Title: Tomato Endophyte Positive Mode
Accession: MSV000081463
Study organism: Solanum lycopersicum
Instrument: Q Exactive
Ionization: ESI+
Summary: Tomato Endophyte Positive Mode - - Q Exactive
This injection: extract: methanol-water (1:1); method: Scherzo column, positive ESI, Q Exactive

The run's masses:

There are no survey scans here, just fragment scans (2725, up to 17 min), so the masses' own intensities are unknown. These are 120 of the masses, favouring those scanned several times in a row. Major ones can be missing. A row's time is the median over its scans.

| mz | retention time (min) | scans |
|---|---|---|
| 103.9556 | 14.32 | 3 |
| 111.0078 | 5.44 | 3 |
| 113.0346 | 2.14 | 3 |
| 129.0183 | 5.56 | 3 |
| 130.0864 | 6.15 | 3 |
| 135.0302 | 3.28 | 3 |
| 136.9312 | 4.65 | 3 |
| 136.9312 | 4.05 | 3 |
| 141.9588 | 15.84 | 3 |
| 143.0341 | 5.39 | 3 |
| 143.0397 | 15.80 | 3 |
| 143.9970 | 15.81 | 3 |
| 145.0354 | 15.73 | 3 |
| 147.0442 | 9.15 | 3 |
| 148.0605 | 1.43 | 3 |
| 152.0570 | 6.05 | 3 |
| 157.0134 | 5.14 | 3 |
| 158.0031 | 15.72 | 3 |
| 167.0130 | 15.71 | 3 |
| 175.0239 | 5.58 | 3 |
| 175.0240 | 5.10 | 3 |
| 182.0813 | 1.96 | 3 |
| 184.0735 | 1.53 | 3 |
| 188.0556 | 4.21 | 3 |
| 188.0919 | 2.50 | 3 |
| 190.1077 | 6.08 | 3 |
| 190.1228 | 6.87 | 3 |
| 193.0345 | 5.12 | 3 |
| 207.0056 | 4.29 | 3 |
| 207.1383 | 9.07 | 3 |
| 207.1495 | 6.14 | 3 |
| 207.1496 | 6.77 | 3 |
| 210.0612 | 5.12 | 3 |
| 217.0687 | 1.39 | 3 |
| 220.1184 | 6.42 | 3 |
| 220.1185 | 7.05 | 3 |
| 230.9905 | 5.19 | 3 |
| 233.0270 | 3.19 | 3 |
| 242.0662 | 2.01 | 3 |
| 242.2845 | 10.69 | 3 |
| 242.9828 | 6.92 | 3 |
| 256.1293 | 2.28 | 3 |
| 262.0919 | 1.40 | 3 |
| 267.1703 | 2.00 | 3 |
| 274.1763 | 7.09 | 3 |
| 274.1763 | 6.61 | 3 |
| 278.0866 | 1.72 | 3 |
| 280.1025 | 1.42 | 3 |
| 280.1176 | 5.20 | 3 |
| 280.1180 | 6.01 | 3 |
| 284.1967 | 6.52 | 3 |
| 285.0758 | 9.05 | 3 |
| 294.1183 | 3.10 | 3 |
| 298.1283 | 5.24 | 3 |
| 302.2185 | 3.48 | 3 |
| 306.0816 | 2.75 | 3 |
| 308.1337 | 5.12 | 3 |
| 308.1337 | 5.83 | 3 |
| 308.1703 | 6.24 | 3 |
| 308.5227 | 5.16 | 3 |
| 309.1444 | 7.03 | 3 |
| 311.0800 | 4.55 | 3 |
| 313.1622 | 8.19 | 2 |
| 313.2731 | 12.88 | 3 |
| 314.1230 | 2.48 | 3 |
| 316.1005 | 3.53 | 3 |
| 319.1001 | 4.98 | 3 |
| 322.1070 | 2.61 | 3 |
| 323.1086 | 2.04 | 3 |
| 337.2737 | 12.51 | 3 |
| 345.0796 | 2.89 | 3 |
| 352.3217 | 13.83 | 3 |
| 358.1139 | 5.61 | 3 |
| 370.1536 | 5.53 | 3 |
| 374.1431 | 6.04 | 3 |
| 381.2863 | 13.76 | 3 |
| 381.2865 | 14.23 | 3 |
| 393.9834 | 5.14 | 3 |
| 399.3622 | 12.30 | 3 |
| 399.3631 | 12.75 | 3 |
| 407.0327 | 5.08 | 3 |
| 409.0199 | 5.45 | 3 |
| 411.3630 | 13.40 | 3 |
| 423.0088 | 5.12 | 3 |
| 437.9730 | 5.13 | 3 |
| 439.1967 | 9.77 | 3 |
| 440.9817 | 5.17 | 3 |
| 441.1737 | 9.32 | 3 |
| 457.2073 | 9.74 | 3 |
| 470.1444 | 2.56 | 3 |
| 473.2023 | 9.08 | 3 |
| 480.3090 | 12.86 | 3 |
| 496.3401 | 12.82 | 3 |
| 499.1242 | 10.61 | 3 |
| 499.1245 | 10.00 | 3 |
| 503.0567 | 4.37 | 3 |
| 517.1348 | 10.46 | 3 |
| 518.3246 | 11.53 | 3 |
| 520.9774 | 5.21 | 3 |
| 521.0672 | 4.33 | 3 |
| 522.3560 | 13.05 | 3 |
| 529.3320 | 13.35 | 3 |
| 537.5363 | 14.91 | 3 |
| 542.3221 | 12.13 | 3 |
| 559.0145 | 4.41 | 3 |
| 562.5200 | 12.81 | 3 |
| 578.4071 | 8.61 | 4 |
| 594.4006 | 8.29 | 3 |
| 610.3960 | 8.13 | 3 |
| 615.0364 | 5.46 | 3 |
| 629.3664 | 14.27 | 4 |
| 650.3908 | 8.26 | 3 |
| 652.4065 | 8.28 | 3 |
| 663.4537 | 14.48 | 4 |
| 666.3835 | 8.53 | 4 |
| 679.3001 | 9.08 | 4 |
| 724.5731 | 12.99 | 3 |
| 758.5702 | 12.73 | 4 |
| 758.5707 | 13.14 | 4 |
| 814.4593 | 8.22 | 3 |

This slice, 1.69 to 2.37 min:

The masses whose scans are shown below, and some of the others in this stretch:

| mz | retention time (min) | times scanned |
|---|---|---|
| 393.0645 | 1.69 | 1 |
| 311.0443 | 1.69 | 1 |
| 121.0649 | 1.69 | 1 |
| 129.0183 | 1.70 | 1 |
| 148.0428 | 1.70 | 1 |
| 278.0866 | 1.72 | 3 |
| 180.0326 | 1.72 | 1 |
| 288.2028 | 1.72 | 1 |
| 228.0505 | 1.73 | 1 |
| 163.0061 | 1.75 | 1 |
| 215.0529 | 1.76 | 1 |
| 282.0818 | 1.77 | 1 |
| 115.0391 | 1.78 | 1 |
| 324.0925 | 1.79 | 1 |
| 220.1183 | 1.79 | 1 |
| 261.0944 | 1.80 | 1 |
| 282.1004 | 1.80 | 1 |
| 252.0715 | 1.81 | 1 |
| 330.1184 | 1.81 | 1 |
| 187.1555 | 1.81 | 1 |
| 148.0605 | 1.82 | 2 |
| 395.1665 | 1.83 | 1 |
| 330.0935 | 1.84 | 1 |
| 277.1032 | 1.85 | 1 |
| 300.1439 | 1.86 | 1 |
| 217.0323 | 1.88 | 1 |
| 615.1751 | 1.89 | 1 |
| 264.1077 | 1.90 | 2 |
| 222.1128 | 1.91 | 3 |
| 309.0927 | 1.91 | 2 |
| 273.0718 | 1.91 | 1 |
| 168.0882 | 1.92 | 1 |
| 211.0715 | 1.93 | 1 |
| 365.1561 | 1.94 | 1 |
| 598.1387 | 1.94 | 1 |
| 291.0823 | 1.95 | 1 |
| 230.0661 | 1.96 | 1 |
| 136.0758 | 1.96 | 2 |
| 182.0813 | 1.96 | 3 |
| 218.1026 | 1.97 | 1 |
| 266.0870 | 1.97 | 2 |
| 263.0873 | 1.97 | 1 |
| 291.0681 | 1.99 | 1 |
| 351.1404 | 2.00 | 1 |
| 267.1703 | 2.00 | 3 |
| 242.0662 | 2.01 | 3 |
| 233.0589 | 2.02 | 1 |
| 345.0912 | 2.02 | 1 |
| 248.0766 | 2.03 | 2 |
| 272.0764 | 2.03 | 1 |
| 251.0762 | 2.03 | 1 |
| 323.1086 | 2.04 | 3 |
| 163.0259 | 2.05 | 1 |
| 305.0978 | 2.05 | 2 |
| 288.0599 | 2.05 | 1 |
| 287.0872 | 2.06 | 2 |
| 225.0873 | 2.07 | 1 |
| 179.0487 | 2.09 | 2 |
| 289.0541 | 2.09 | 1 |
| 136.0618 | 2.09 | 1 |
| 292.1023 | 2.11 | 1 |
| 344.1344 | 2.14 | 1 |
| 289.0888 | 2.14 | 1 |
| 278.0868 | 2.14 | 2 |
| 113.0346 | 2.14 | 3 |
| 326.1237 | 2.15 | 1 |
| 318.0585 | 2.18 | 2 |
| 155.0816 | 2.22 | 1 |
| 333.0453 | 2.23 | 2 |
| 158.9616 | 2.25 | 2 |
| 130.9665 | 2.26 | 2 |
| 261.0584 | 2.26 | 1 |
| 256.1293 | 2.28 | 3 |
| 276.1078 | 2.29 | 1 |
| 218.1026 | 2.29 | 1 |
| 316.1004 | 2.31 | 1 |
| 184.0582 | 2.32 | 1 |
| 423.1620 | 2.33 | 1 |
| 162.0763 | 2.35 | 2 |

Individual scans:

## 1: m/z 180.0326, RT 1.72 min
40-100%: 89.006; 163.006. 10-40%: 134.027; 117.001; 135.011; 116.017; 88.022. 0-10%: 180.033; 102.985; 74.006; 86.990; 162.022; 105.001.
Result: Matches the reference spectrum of S-carboxymethyl-l-cysteine. Formula C5H9NO4S, ion [M+H]+, structure NC(CSCC(=O)O)C(=O)O. Belongs to Carboxylic acids and derivatives.
Fragment ions: 74.006: C2H4NS+ | 86.990: C3H3OS+ | 88.022: C3H6NS+ | 89.006: C3H5OS+ | 102.985: C3H3O2S+ | 105.001: C3H5O2S+ | 116.017: C4H6NOS+ | 117.001: C4H5O2S+ | 134.027: C4H8NO2S+ | 135.011: C4H7O3S+ | 162.022: C5H8NO3S+ | 163.006: C5H7O4S+ | 180.033: precursor

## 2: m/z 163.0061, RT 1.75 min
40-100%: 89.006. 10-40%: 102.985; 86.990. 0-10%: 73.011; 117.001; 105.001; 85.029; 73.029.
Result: Elutes with scan 1, and the two masses fit one molecule, C5H9NO4S, as [M+H]+ there and [M+H-NH3]+ here. That would make the ion C5H7O4S+.
Fragment ions: 73.011: C3H5S+ | 86.990: C3H3OS+ | 89.006: C3H5OS+ | 102.985: C3H3O2S+ | 105.001: C3H5O2S+ | 117.001: C4H5O2S+

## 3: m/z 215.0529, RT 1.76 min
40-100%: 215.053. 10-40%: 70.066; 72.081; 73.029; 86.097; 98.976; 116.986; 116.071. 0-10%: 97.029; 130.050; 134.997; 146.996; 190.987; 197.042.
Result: Ranked ion formulas (unconfirmed): C5H15N2O3S2+, score 0.28. Losses from the precursor: H2O to 197.042. Fragments with one fitting formula: 73.029 C3H5O2+.

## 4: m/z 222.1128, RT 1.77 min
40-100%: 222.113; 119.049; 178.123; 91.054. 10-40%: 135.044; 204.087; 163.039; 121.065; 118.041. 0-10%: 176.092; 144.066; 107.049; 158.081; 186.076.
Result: Ion formula C12H16NO3+; adduct and structure open. (p = 1.00).
Fragment ions: 91.054: C7H7+ | 107.049: C7H7O+ | 118.041: C8H6O+• | 119.049: C8H7O+ | 121.065: C8H9O+ | 135.044: C8H7O2+ | 144.066: C6H10NO3+ | 158.081: C7H12NO3+ | 163.039: C9H7O3+ | 178.123: C11H16NO+ | 222.113: precursor

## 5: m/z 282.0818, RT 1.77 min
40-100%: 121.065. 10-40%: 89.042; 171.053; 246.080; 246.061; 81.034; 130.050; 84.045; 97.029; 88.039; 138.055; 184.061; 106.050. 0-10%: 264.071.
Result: Best ion formula, uncertain: C9H16NO9+. (p = 0.70).
Fragment ions: 81.034: C5H5O+ | 84.045: C4H6NO+ | 88.039: C3H6NO2+ | 97.029: C5H5O2+ | 106.050: C3H8NO3+ | 121.065: C8H9O+ | 130.050: C5H8NO3+ | 138.055: C7H8NO2+ | 171.053: C7H9NO4+• | 184.061: C8H10NO4+ | 246.061: C9H12NO7+ | 264.071: C9H14NO8+
Possible structures for C9H15NO9 [M+H]+ (probability): O=C(O)C(CO)NC(=O)C1OC(O)C(O)C(O)C1O (in silico) 9% | O=CC(O)C(O)C(O)C(O)C(=O)NC(CO)C(=O)O (in silico) 4% | other 87%

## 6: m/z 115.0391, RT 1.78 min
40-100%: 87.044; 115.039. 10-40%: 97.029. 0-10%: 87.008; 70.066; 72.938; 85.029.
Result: Ion formula C5H7O3+; adduct and structure open. (p = 1.00).
Fragment ions: 87.008: C3H3O3+ | 87.044: C4H7O2+ | 97.029: C5H5O2+ | 115.039: precursor

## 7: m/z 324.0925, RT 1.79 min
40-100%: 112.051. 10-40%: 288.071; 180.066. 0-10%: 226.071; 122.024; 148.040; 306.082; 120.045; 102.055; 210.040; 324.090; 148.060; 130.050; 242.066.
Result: Ion formula C11H18NO10+; adduct and structure open. A better scan would help confirm this.

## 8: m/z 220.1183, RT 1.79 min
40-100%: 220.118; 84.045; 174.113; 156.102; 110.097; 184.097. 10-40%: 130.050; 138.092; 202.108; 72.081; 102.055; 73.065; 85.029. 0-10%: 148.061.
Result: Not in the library, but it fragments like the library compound (CC(CO)NC(CCC(=O)O)C(=O)O) offset by +14.0157 = +CH2. (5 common, 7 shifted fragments) Formula C9H17NO5, [M+H]+. Probably one more CH2 (methylated form or homolog); the site is not known. Treat the relationship as a lead only.
Fragment ions: 72.081: C4H10N+ | 84.045: C4H6NO+ | 102.055: C4H8NO2+ | 110.097: C7H12N+ | 130.050: C5H8NO3+ | 138.092: C8H12NO+ | 148.061: C5H10NO4+ | 156.102: C8H14NO2+ | 174.113: C8H16NO3+ | 184.097: C9H14NO3+ | 202.108: C9H16NO4+ | 220.118: precursor

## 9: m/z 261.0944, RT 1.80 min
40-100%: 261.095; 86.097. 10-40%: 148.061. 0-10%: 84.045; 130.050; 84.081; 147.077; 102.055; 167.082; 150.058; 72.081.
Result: Fragments with one fitting formula: 130.050 C5H8NO3+, 86.097 C5H12N+, 84.045 C4H6NO+. Possible markers: 86.097 (leucine or isoleucine immonium).

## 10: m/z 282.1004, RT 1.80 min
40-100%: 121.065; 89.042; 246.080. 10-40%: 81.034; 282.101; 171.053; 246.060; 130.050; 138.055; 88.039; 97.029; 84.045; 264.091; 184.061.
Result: Best ion formula, uncertain: C10H20NO6S+. (p = 0.53).
Fragment ions: 81.034: C5H5O+ | 84.045: C4H6NO+ | 88.039: C3H6NO2+ | 89.042: C4H9S+ | 97.029: C5H5O2+ | 121.065: C8H9O+ | 130.050: C5H8NO3+ | 138.055: C7H8NO2+ | 171.053: C7H9NO4+• | 184.061: C8H10NO4+ | 246.080: C10H16NO4S+ | 264.091: C10H18NO5S+ | 282.101: precursor
Possible structures for C10H19NO6S [M+H]+ (probability): CSCCCNC(=O)C1OC(O)C(O)C(O)C1O (in silico) 12% | other 88%

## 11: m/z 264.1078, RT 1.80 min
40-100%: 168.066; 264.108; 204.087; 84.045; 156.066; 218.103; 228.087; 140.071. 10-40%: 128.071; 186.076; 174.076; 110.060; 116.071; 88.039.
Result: Likely formula C10H17NO7 ([M+H]+, ion C10H18NO7+). (p = 0.99). Likely class: Carboxylic acids and derivatives.
Fragment ions: 84.045: C4H6NO+ | 88.039: C3H6NO2+ | 110.060: C6H8NO+ | 116.071: C5H10NO2+ | 128.071: C6H10NO2+ | 140.071: C7H10NO2+ | 156.066: C7H10NO3+ | 168.066: C8H10NO3+ | 174.076: C7H12NO4+ | 186.076: C8H12NO4+ | 204.087: C8H14NO5+ | 218.103: C9H16NO5+ | 228.087: C10H14NO5+ | 264.108: precursor
Possible structures for C10H17NO7 [M+H]+ (probability): CC(O)C(NC(CCCC(=O)O)C(=O)O)C(=O)O 27% | other 73%

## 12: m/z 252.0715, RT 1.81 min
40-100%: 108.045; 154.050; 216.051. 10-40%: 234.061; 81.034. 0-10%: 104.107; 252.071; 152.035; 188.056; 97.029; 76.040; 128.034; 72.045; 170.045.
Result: Likely formula C8H13NO8 ([M+H]+, ion C8H14NO8+). (p = 0.97). Likely class: Carboxylic acids and derivatives.
Fragment ions: 81.034: C5H5O+ | 97.029: C5H5O2+ | 108.045: C6H6NO+ | 152.035: C7H6NO3+ | 154.050: C7H8NO3+ | 188.056: C7H10NO5+ | 216.051: C8H10NO6+ | 234.061: C8H12NO7+ | 252.071: precursor
Possible structures for C8H13NO8 [M+H]+ (probability): 2-[(3,4,5,6-tetrahydroxyoxane-2-carbonyl)amino]acetic acid, O=C(O)CNC(=O)C1OC(O)C(O)C(O)C1O (in silico) 12% | O=CC(O)C(O)C(O)C(O)C(=O)NCC(=O)O (in silico) 3% | other 85%

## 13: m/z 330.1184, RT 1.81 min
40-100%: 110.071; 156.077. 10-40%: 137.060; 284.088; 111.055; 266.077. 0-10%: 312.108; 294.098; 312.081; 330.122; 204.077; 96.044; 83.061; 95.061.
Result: Fragments with one fitting formula: 156.077 C6H10N3O2+, 111.055 C5H7N2O+, 110.071 C5H8N3+, 96.044 C5H6NO+, 95.061 C5H7N2+, 83.061 C4H7N2+. Possible markers: 110.071 (histidine immonium).

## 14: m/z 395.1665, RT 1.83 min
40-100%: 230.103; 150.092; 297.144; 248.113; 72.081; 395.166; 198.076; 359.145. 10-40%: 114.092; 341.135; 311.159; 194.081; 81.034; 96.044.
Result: Likely formula C15H26N2O10 ([M+H]+, ion C15H27N2O10+). (p = 0.99). Likely class: Carboxylic acids and derivatives.
Fragment ions: 72.081: C4H10N+ | 81.034: C5H5O+ | 96.044: C5H6NO+ | 114.092: C6H12NO+ | 150.092: C9H12NO+ | 194.081: C10H12NO3+ | 198.076: C9H12NO4+ | 230.103: C10H16NO5+ | 248.113: C10H18NO6+ | 297.144: C14H21N2O5+ | 341.135: C15H21N2O7+ | 359.145: C15H23N2O8+ | 395.166: precursor

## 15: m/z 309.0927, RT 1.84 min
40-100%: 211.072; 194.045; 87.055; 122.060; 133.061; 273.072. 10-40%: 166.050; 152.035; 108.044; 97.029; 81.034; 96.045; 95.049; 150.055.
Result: Likely formula C10H16N2O9 ([M+H]+, ion C10H17N2O9+). (p = 0.72).
Fragment ions: 81.034: C5H5O+ | 87.055: C3H7N2O+ | 95.049: C6H7O+ | 96.045: C5H6NO+ | 97.029: C5H5O2+ | 108.044: C6H6NO+ | 122.060: C7H8NO+ | 133.061: C4H9N2O3+ | 150.055: C8H8NO2+ | 152.035: C7H6NO3+ | 166.050: C8H8NO3+ | 194.045: C9H8NO4+ | 211.072: C9H11N2O4+ | 273.072: C10H13N2O7+
Possible structures for C10H16N2O9 [M+H]+ (probability): NC(=O)CC(NC(=O)C1OC(O)C(O)C(O)C1O)C(=O)O (in silico) 15% | other 85%

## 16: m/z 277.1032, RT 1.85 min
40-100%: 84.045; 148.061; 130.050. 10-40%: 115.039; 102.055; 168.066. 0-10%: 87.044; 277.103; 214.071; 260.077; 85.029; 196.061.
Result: [M+H]+ of C10H16N2O7, probably .gamma.-Glutamyl-L-glutamic Acid, NC(CCC(=O)NC(CCC(=O)O)C(=O)O)C(=O)O. (p = 0.83). Likely class: Carboxylic acids and derivatives.
Fragment ions: 84.045: C4H6NO+ | 85.029: C4H5O2+ | 87.044: C4H7O2+ | 102.055: C4H8NO2+ | 115.039: C5H7O3+ | 130.050: C5H8NO3+ | 148.061: C5H10NO4+ | 168.066: C8H10NO3+ | 214.071: C9H12NO5+ | 260.077: C10H14NO7+ | 277.103: precursor
Possible structures for C10H16N2O7 [M+H]+ (probability): .gamma.-Glutamyl-L-glutamic Acid, NC(CCC(=O)NC(CCC(=O)O)C(=O)O)C(=O)O 83% | Glu-glu, NC(CCC(=O)O)C(=O)NC(CCC(=O)O)C(=O)O 5% | other 12%

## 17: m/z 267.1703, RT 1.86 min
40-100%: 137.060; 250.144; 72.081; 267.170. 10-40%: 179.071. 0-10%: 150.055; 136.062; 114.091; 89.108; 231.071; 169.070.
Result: [M+H]+ of C14H22N2O3; a weak lead is COc1cc(CCC(=O)NCCCCN)ccc1O or something close to it. (p = 0.53). Likely class: Phenols.
Fragment ions: 72.081: C4H10N+ | 137.060: C8H9O2+ | 179.071: C10H11O3+ | 250.144: C14H20NO3+ | 267.170: precursor
Possible structures for C14H22N2O3 [M+H]+ (probability): COc1cc(CCC(=O)NCCCCN)ccc1O 45% | other 55%

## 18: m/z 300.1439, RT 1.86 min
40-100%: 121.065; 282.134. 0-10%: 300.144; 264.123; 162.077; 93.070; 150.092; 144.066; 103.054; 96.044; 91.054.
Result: Likely formula C14H21NO6 ([M+H]+, ion C14H22NO6+). (p = 0.99).
Fragment ions: 93.070: C7H9+ | 121.065: C8H9O+ | 150.092: C9H12NO+ | 162.077: C6H12NO4+ | 264.123: C14H18NO4+ | 282.134: C14H20NO5+ | 300.144: precursor
Possible structures for C14H21NO6 [M+H]+ (probability): Oc1ccc(CCNCC2(O)OCC(O)C(O)C2O)cc1 (in silico) 6% | OCC1OC(O)(CNCCc2ccc(O)cc2)C(O)C1O (in silico) 5% | other 89%

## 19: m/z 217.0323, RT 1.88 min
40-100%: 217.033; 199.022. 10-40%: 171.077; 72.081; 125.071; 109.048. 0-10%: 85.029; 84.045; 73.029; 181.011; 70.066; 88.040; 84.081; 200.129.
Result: Likely formula C6H10O7 ([M+Na]+, ion C6H10NaO7+). (p = 0.89).
Fragment ions: 73.029: C3H5O2+ | 85.029: C4H5O2+ | 199.022: C6H8NaO6+ | 217.033: precursor
Possible structures for C6H10O7 [M+Na]+ (probability): Glucuronic acid, O=C(O)C1OC(O)C(O)C(O)C1O 19% | 2,3,4,5-tetrahydroxy-6-oxohexanoic acid, O=CC(O)C(O)C(O)C(O)C(=O)O 12% | other 69%

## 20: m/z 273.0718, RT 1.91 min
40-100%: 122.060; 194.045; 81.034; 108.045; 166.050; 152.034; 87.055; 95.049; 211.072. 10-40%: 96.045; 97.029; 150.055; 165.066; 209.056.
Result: Comes out with scan 15, and the two masses fit one molecule, C10H16N2O9, as [M+H]+ there and [M+H-2H2O]+ here. So this ion is probably C10H13N2O7+.
Fragment ions: 81.034: C5H5O+ | 87.055: C3H7N2O+ | 95.049: C6H7O+ | 96.045: C5H6NO+ | 97.029: C5H5O2+ | 108.045: C6H6NO+ | 122.060: C7H8NO+ | 150.055: C8H8NO2+ | 152.034: C7H6NO3+ | 165.066: C8H9N2O2+ | 166.050: C8H8NO3+ | 194.045: C9H8NO4+ | 209.056: C9H9N2O4+ | 211.072: C9H11N2O4+

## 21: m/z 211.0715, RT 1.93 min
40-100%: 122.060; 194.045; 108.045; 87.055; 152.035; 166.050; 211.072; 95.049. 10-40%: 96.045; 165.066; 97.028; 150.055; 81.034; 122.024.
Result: Ion formula C9H11N2O4+; adduct and structure open. (p = 0.99). Likely class: Carboxylic acids and derivatives.
Fragment ions: 81.034: C5H5O+ | 87.055: C3H7N2O+ | 95.049: C6H7O+ | 96.045: C5H6NO+ | 97.028: C5H5O2+ | 108.045: C6H6NO+ | 122.024: C6H4NO2+ | 122.060: C7H8NO+ | 150.055: C8H8NO2+ | 152.035: C7H6NO3+ | 165.066: C8H9N2O2+ | 166.050: C8H8NO3+ | 194.045: C9H8NO4+ | 211.072: precursor

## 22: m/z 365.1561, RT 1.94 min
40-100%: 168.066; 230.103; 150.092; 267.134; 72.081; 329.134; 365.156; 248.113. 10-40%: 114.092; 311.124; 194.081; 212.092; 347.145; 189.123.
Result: Losses from the precursor: H2O to 347.145, 2 H2O to 329.134, 3 H2O to 311.124, C6H8O6 to 189.123. Fragments with one fitting formula: 168.066 C8H10NO3+, 150.092 C9H12NO+, 114.092 C6H12NO+, 72.081 C4H10N+.

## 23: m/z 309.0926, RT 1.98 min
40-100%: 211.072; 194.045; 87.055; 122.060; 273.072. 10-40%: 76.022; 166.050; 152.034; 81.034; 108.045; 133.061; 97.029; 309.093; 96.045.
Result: Likely formula C10H16N2O9 ([M+H]+, ion C10H17N2O9+). (p = 0.71).
Fragment ions: 81.034: C5H5O+ | 87.055: C3H7N2O+ | 96.045: C5H6NO+ | 97.029: C5H5O2+ | 108.045: C6H6NO+ | 122.060: C7H8NO+ | 133.061: C4H9N2O3+ | 152.034: C7H6NO3+ | 166.050: C8H8NO3+ | 194.045: C9H8NO4+ | 211.072: C9H11N2O4+ | 273.072: C10H13N2O7+ | 309.093: precursor
Possible structures for C10H16N2O9 [M+H]+ (probability): NC(=O)CC(NC(=O)C1OC(O)C(O)C(O)C1O)C(=O)O (in silico) 15% | other 85%

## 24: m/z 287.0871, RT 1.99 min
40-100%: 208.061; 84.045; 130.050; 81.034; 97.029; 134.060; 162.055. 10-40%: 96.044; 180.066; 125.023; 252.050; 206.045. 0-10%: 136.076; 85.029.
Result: Best ion formula, uncertain: C11H15N2O7+. (p = 0.84). Likely class: Carboxylic acids and derivatives.
Fragment ions: 81.034: C5H5O+ | 84.045: C4H6NO+ | 85.029: C4H5O2+ | 96.044: C5H6NO+ | 97.029: C5H5O2+ | 125.023: C6H5O3+ | 130.050: C5H8NO3+ | 134.060: C8H8NO+ | 136.076: C8H10NO+ | 162.055: C9H8NO2+ | 180.066: C9H10NO3+ | 206.045: C10H8NO4+ | 208.061: C10H10NO4+ | 252.050: C11H10NO6+

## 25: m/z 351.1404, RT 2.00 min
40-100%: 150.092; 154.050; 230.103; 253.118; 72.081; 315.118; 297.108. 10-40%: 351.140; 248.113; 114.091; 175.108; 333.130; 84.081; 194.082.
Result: Likely formula C13H22N2O9 ([M+H]+, ion C13H23N2O9+). (p = 0.99). Likely class: Carboxylic acids and derivatives.
Fragment ions: 72.081: C4H10N+ | 84.081: C5H10N+ | 114.091: C6H12NO+ | 150.092: C9H12NO+ | 154.050: C7H8NO3+ | 175.108: C7H15N2O3+ | 194.082: C10H12NO3+ | 230.103: C10H16NO5+ | 248.113: C10H18NO6+ | 253.118: C12H17N2O4+ | 297.108: C13H17N2O6+ | 315.118: C13H19N2O7+ | 333.130: C13H21N2O8+ | 351.140: precursor
Possible structures for C13H22N2O9 [M+H]+ (probability): CC(C)C(NC(=O)C1OC(O)C(O)C(O)C1O)C(=O)NCC(=O)O (in silico) 12% | other 88%

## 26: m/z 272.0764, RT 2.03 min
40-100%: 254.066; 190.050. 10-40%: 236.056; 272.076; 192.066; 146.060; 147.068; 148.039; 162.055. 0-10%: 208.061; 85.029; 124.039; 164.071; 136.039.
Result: Likely formula C11H13NO7 ([M+H]+, ion C11H14NO7+). (p = 0.98).
Fragment ions: 85.029: C4H5O2+ | 124.039: C6H6NO2+ | 136.039: C7H6NO2+ | 146.060: C9H8NO+ | 147.068: C9H9NO+• | 148.039: C8H6NO2+ | 162.055: C9H8NO2+ | 164.071: C9H10NO2+ | 190.050: C10H8NO3+ | 192.066: C10H10NO3+ | 208.061: C10H10NO4+ | 236.056: C11H10NO5+ | 254.066: C11H12NO6+ | 272.076: precursor

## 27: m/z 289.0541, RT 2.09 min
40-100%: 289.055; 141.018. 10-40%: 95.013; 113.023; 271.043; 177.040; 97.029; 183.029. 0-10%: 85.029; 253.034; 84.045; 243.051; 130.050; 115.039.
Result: Ion formula C11H13O9+; adduct and structure open. (p = 0.96).
Fragment ions: 85.029: C4H5O2+ | 95.013: C5H3O2+ | 97.029: C5H5O2+ | 113.023: C5H5O3+ | 115.039: C5H7O3+ | 141.018: C6H5O4+ | 177.040: C6H9O6+ | 183.029: C8H7O5+ | 243.051: C10H11O7+ | 253.034: C11H9O7+ | 289.055: precursor

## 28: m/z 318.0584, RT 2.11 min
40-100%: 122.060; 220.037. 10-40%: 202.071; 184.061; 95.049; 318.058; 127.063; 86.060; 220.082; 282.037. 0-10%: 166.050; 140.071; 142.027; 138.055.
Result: Ranked ion formulas (unconfirmed): C13H13NNaO7+, score 0.48. Losses from the precursor: 2 H2O to 282.037, H3PO4 to 220.082. Fragments with one fitting formula: 140.071 C7H10NO2+, 138.055 C7H8NO2+, 122.060 C7H8NO+, 95.049 C6H7O+, 86.060 C4H8NO+.

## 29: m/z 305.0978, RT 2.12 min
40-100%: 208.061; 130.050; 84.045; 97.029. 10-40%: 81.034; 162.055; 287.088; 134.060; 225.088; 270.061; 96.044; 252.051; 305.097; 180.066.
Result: Best ion formula, uncertain: C11H17N2O8+. This ion alone may not settle the call. (p = 0.77).
Fragment ions: 81.034: C5H5O+ | 84.045: C4H6NO+ | 96.044: C5H6NO+ | 97.029: C5H5O2+ | 130.050: C5H8NO3+ | 134.060: C8H8NO+ | 162.055: C9H8NO2+ | 180.066: C9H10NO3+ | 208.061: C10H10NO4+ | 225.088: C10H13N2O4+ | 252.051: C11H10NO6+ | 270.061: C11H12NO7+ | 287.088: C11H15N2O7+ | 305.097: precursor

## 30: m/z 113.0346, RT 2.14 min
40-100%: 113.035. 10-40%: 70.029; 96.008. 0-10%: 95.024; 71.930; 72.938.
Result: [M+H]+ of C4H4N2O2, probably Uracil, O=c1cc[nH]c(=O)[nH]1. (p = 0.79). Likely class: Diazines.
Fragment ions: 70.029: C3H4NO+ | 95.024: C4H3N2O+ | 96.008: C4H2NO2+ | 113.035: precursor
Possible structures for C4H4N2O2 [M+H]+ (probability): Uracil, O=c1cc[nH]c(=O)[nH]1 79% | other 21%

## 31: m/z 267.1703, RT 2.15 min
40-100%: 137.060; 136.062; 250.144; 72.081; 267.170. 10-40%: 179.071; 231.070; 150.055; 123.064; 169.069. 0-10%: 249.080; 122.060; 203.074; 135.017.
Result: [M+H]+ of C14H22N2O3; a weak lead is COc1cc(CCC(=O)NCCCCN)ccc1O or something close to it. (p = 0.52).
Fragment ions: 72.081: C4H10N+ | 122.060: C7H8NO+ | 137.060: C8H9O2+ | 150.055: C8H8NO2+ | 179.071: C10H11O3+ | 250.144: C14H20NO3+ | 267.170: precursor
Possible structures for C14H22N2O3 [M+H]+ (probability): COc1cc(CCC(=O)NCCCCN)ccc1O 43% | other 57%

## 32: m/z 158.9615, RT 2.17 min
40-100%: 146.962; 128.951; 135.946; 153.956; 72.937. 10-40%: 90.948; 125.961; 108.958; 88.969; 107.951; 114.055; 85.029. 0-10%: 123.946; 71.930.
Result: Likely salt cluster ion. (p = 0.80)

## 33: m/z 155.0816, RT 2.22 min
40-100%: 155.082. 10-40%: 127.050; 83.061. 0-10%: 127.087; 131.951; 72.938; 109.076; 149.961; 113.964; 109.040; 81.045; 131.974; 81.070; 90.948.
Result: Ion formula C7H11N2O2+; adduct and structure open. (p = 1.00).
Fragment ions: 81.045: C4H5N2+ | 81.070: C6H9+ | 83.061: C4H7N2+ | 109.040: C5H5N2O+ | 109.076: C6H9N2+ | 127.050: C5H7N2O2+ | 127.087: C6H11N2O+ | 155.082: precursor

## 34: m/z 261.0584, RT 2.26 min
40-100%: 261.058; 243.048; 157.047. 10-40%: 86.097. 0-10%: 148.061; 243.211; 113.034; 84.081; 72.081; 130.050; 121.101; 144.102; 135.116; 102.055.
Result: Losses from the precursor: H2O to 243.048. Fragments with one fitting formula: 113.034 C4H5N2O2+.

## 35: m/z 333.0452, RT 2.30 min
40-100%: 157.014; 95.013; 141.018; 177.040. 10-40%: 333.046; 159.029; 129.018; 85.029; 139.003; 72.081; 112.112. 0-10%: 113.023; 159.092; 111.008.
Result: Formula only (level 4): ion C12H13O11+; adduct uncertain.
Fragment ions: 85.029: C4H5O2+ | 95.013: C5H3O2+ | 111.008: C5H3O3+ | 113.023: C5H5O3+ | 129.018: C5H5O4+ | 141.018: C6H5O4+ | 157.014: C6H5O5+ | 159.029: C6H7O5+ | 177.040: C6H9O6+ | 333.046: precursor

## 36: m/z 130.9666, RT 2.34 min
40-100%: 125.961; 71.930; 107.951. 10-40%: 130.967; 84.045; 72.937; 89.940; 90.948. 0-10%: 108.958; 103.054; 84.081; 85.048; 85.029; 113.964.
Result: Likely inorganic or metal-containing ion. (p = 0.80)

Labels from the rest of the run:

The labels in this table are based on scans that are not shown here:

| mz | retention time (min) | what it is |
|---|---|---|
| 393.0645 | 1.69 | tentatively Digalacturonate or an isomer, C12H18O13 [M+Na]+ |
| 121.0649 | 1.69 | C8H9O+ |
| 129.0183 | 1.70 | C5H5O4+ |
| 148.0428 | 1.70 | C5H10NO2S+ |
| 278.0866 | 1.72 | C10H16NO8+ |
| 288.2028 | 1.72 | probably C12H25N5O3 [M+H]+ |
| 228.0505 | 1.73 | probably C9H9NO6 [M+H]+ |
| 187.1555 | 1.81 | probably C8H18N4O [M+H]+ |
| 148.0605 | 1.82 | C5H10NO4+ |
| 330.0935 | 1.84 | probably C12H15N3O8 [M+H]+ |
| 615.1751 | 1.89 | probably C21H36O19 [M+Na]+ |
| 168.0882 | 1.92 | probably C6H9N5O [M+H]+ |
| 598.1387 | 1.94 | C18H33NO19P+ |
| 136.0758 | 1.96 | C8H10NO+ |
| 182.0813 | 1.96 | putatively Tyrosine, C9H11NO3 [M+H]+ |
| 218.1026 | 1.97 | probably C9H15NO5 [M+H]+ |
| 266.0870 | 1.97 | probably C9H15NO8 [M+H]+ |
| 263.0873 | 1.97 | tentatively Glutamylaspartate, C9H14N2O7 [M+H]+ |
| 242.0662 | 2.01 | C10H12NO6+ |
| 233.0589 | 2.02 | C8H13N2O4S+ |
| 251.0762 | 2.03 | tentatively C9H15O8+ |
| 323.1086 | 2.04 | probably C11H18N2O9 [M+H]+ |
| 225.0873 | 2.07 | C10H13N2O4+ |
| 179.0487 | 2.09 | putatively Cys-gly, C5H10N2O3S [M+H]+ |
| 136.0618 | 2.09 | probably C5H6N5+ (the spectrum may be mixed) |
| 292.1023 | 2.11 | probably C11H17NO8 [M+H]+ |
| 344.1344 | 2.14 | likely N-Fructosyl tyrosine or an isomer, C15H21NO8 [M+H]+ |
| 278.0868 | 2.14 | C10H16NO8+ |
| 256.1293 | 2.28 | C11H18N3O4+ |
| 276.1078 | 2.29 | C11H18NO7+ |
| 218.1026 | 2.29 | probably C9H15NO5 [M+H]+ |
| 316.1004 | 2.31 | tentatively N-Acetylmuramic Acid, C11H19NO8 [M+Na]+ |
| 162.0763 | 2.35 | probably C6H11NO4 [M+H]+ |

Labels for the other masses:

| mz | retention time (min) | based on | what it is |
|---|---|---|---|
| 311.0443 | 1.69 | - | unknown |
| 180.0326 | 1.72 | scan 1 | putatively S-carboxymethyl-l-cysteine, C5H9NO4S [M+H]+ |
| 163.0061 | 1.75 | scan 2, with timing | probably [M+H-NH3]+ of the molecule that gives 180.0326 (putatively S-carboxymethyl-l-cysteine) |
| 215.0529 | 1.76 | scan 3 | unknown |
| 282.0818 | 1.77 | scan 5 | tentatively C9H16NO9+ |
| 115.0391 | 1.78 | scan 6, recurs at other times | C5H7O3+ (perhaps background, or a peak's tail) |
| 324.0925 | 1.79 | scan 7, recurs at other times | probably C11H18NO10+ (perhaps background, or a peak's tail) |
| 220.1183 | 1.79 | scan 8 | probably C9H17NO5 [M+H]+ |
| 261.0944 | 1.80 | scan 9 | unknown |
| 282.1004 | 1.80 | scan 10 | tentatively C10H20NO6S+ |
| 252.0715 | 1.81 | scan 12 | probably C8H13NO8 [M+H]+ |
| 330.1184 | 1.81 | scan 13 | unknown |
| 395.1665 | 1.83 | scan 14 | probably C15H26N2O10 [M+H]+ |
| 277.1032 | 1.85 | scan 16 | likely .gamma.-Glutamyl-L-glutamic Acid, C10H16N2O7 [M+H]+ |
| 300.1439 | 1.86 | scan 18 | probably C14H21NO6 [M+H]+ |
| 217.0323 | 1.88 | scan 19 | probably C6H10O7 [M+Na]+ |
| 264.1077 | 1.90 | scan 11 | probably C10H17NO7 [M+H]+ |
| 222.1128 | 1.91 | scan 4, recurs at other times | C12H16NO3+ (perhaps background, or a peak's tail) |
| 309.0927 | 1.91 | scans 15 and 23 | probably C10H16N2O9 [M+H]+ |
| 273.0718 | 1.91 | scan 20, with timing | probably [M+H-2H2O]+ of the molecule that gives 309.0927 (C10H16N2O9) |
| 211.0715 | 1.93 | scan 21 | C9H11N2O4+ |
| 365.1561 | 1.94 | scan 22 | unknown |
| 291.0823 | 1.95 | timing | probably [M+H-H2O]+ of the molecule that gives 309.0927 (C10H16N2O9) |
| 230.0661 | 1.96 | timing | probably [M+H-2H2O]+ of the molecule that gives 266.0870 (C9H15NO8) |
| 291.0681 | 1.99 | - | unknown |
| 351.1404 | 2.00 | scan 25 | probably C13H22N2O9 [M+H]+ |
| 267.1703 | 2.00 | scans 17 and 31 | tentatively COc1cc(CCC(=O)NCCCCN)ccc1O or an isomer, C14H22N2O3 [M+H]+ |
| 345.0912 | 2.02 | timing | probably [M+Na]+ of the molecule that gives 323.1086 (C11H18N2O9) |
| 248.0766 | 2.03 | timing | probably [M+H-H2O]+ of the molecule that gives 266.0870 (C9H15NO8) |
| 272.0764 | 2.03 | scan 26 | probably C11H13NO7 [M+H]+ |
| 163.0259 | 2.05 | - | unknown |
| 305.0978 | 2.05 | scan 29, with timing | probably [M+H-H2O]+ of the molecule that gives 323.1086 (C11H18N2O9) |
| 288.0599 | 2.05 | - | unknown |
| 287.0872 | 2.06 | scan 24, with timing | probably [M+H-2H2O]+ of the molecule that gives 323.1086 (C11H18N2O9) |
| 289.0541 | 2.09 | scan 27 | C11H13O9+ |
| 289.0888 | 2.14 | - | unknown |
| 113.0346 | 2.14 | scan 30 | likely Uracil, C4H4N2O2 [M+H]+ |
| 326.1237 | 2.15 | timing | probably [M+H-H2O]+ of the molecule that gives 344.1344 (likely N-Fructosyl tyrosine or an isomer) |
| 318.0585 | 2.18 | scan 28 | unknown |
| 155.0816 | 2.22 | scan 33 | C7H11N2O2+ |
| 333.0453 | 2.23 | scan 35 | C12H13O11+ |
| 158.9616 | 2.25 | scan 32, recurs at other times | probably a salt cluster ion (perhaps background, or a peak's tail) |
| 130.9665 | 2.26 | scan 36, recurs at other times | probably an inorganic or metal-containing ion (perhaps background, or a peak's tail) |
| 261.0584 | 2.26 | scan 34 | unknown |
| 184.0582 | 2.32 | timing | probably [M+Na]+ of the molecule that gives 162.0763 (C6H11NO4) |
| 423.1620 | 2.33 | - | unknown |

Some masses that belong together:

- At 1.72 min, 2 masses probably come from one molecule, putatively S-carboxymethyl-l-cysteine (C5H9NO4S): 180.0326 [M+H]+ and 163.0061 [M+H-NH3]+.
- At 1.91 min, 3 masses probably come from one molecule, C10H16N2O9: 309.0927 [M+H]+, 291.0823 [M+H-H2O]+ and 273.0718 [M+H-2H2O]+.
- At 1.97 min, 3 masses probably come from one molecule, C9H15NO8: 266.0870 [M+H]+, 248.0766 [M+H-H2O]+ and 230.0661 [M+H-2H2O]+.
- At 2.04 min, 4 masses probably come from one molecule, C11H18N2O9: 323.1086 [M+H]+, 345.0912 [M+Na]+, 305.0978 [M+H-H2O]+ and 287.0872 [M+H-2H2O]+.
- At 2.14 min, 2 masses probably come from one molecule, likely N-Fructosyl tyrosine or an isomer (C15H21NO8): 344.1344 [M+H]+ and 326.1237 [M+H-H2O]+.
- At 2.35 min, 2 masses probably come from one molecule, C6H11NO4: 162.0763 [M+H]+ and 184.0582 [M+Na]+.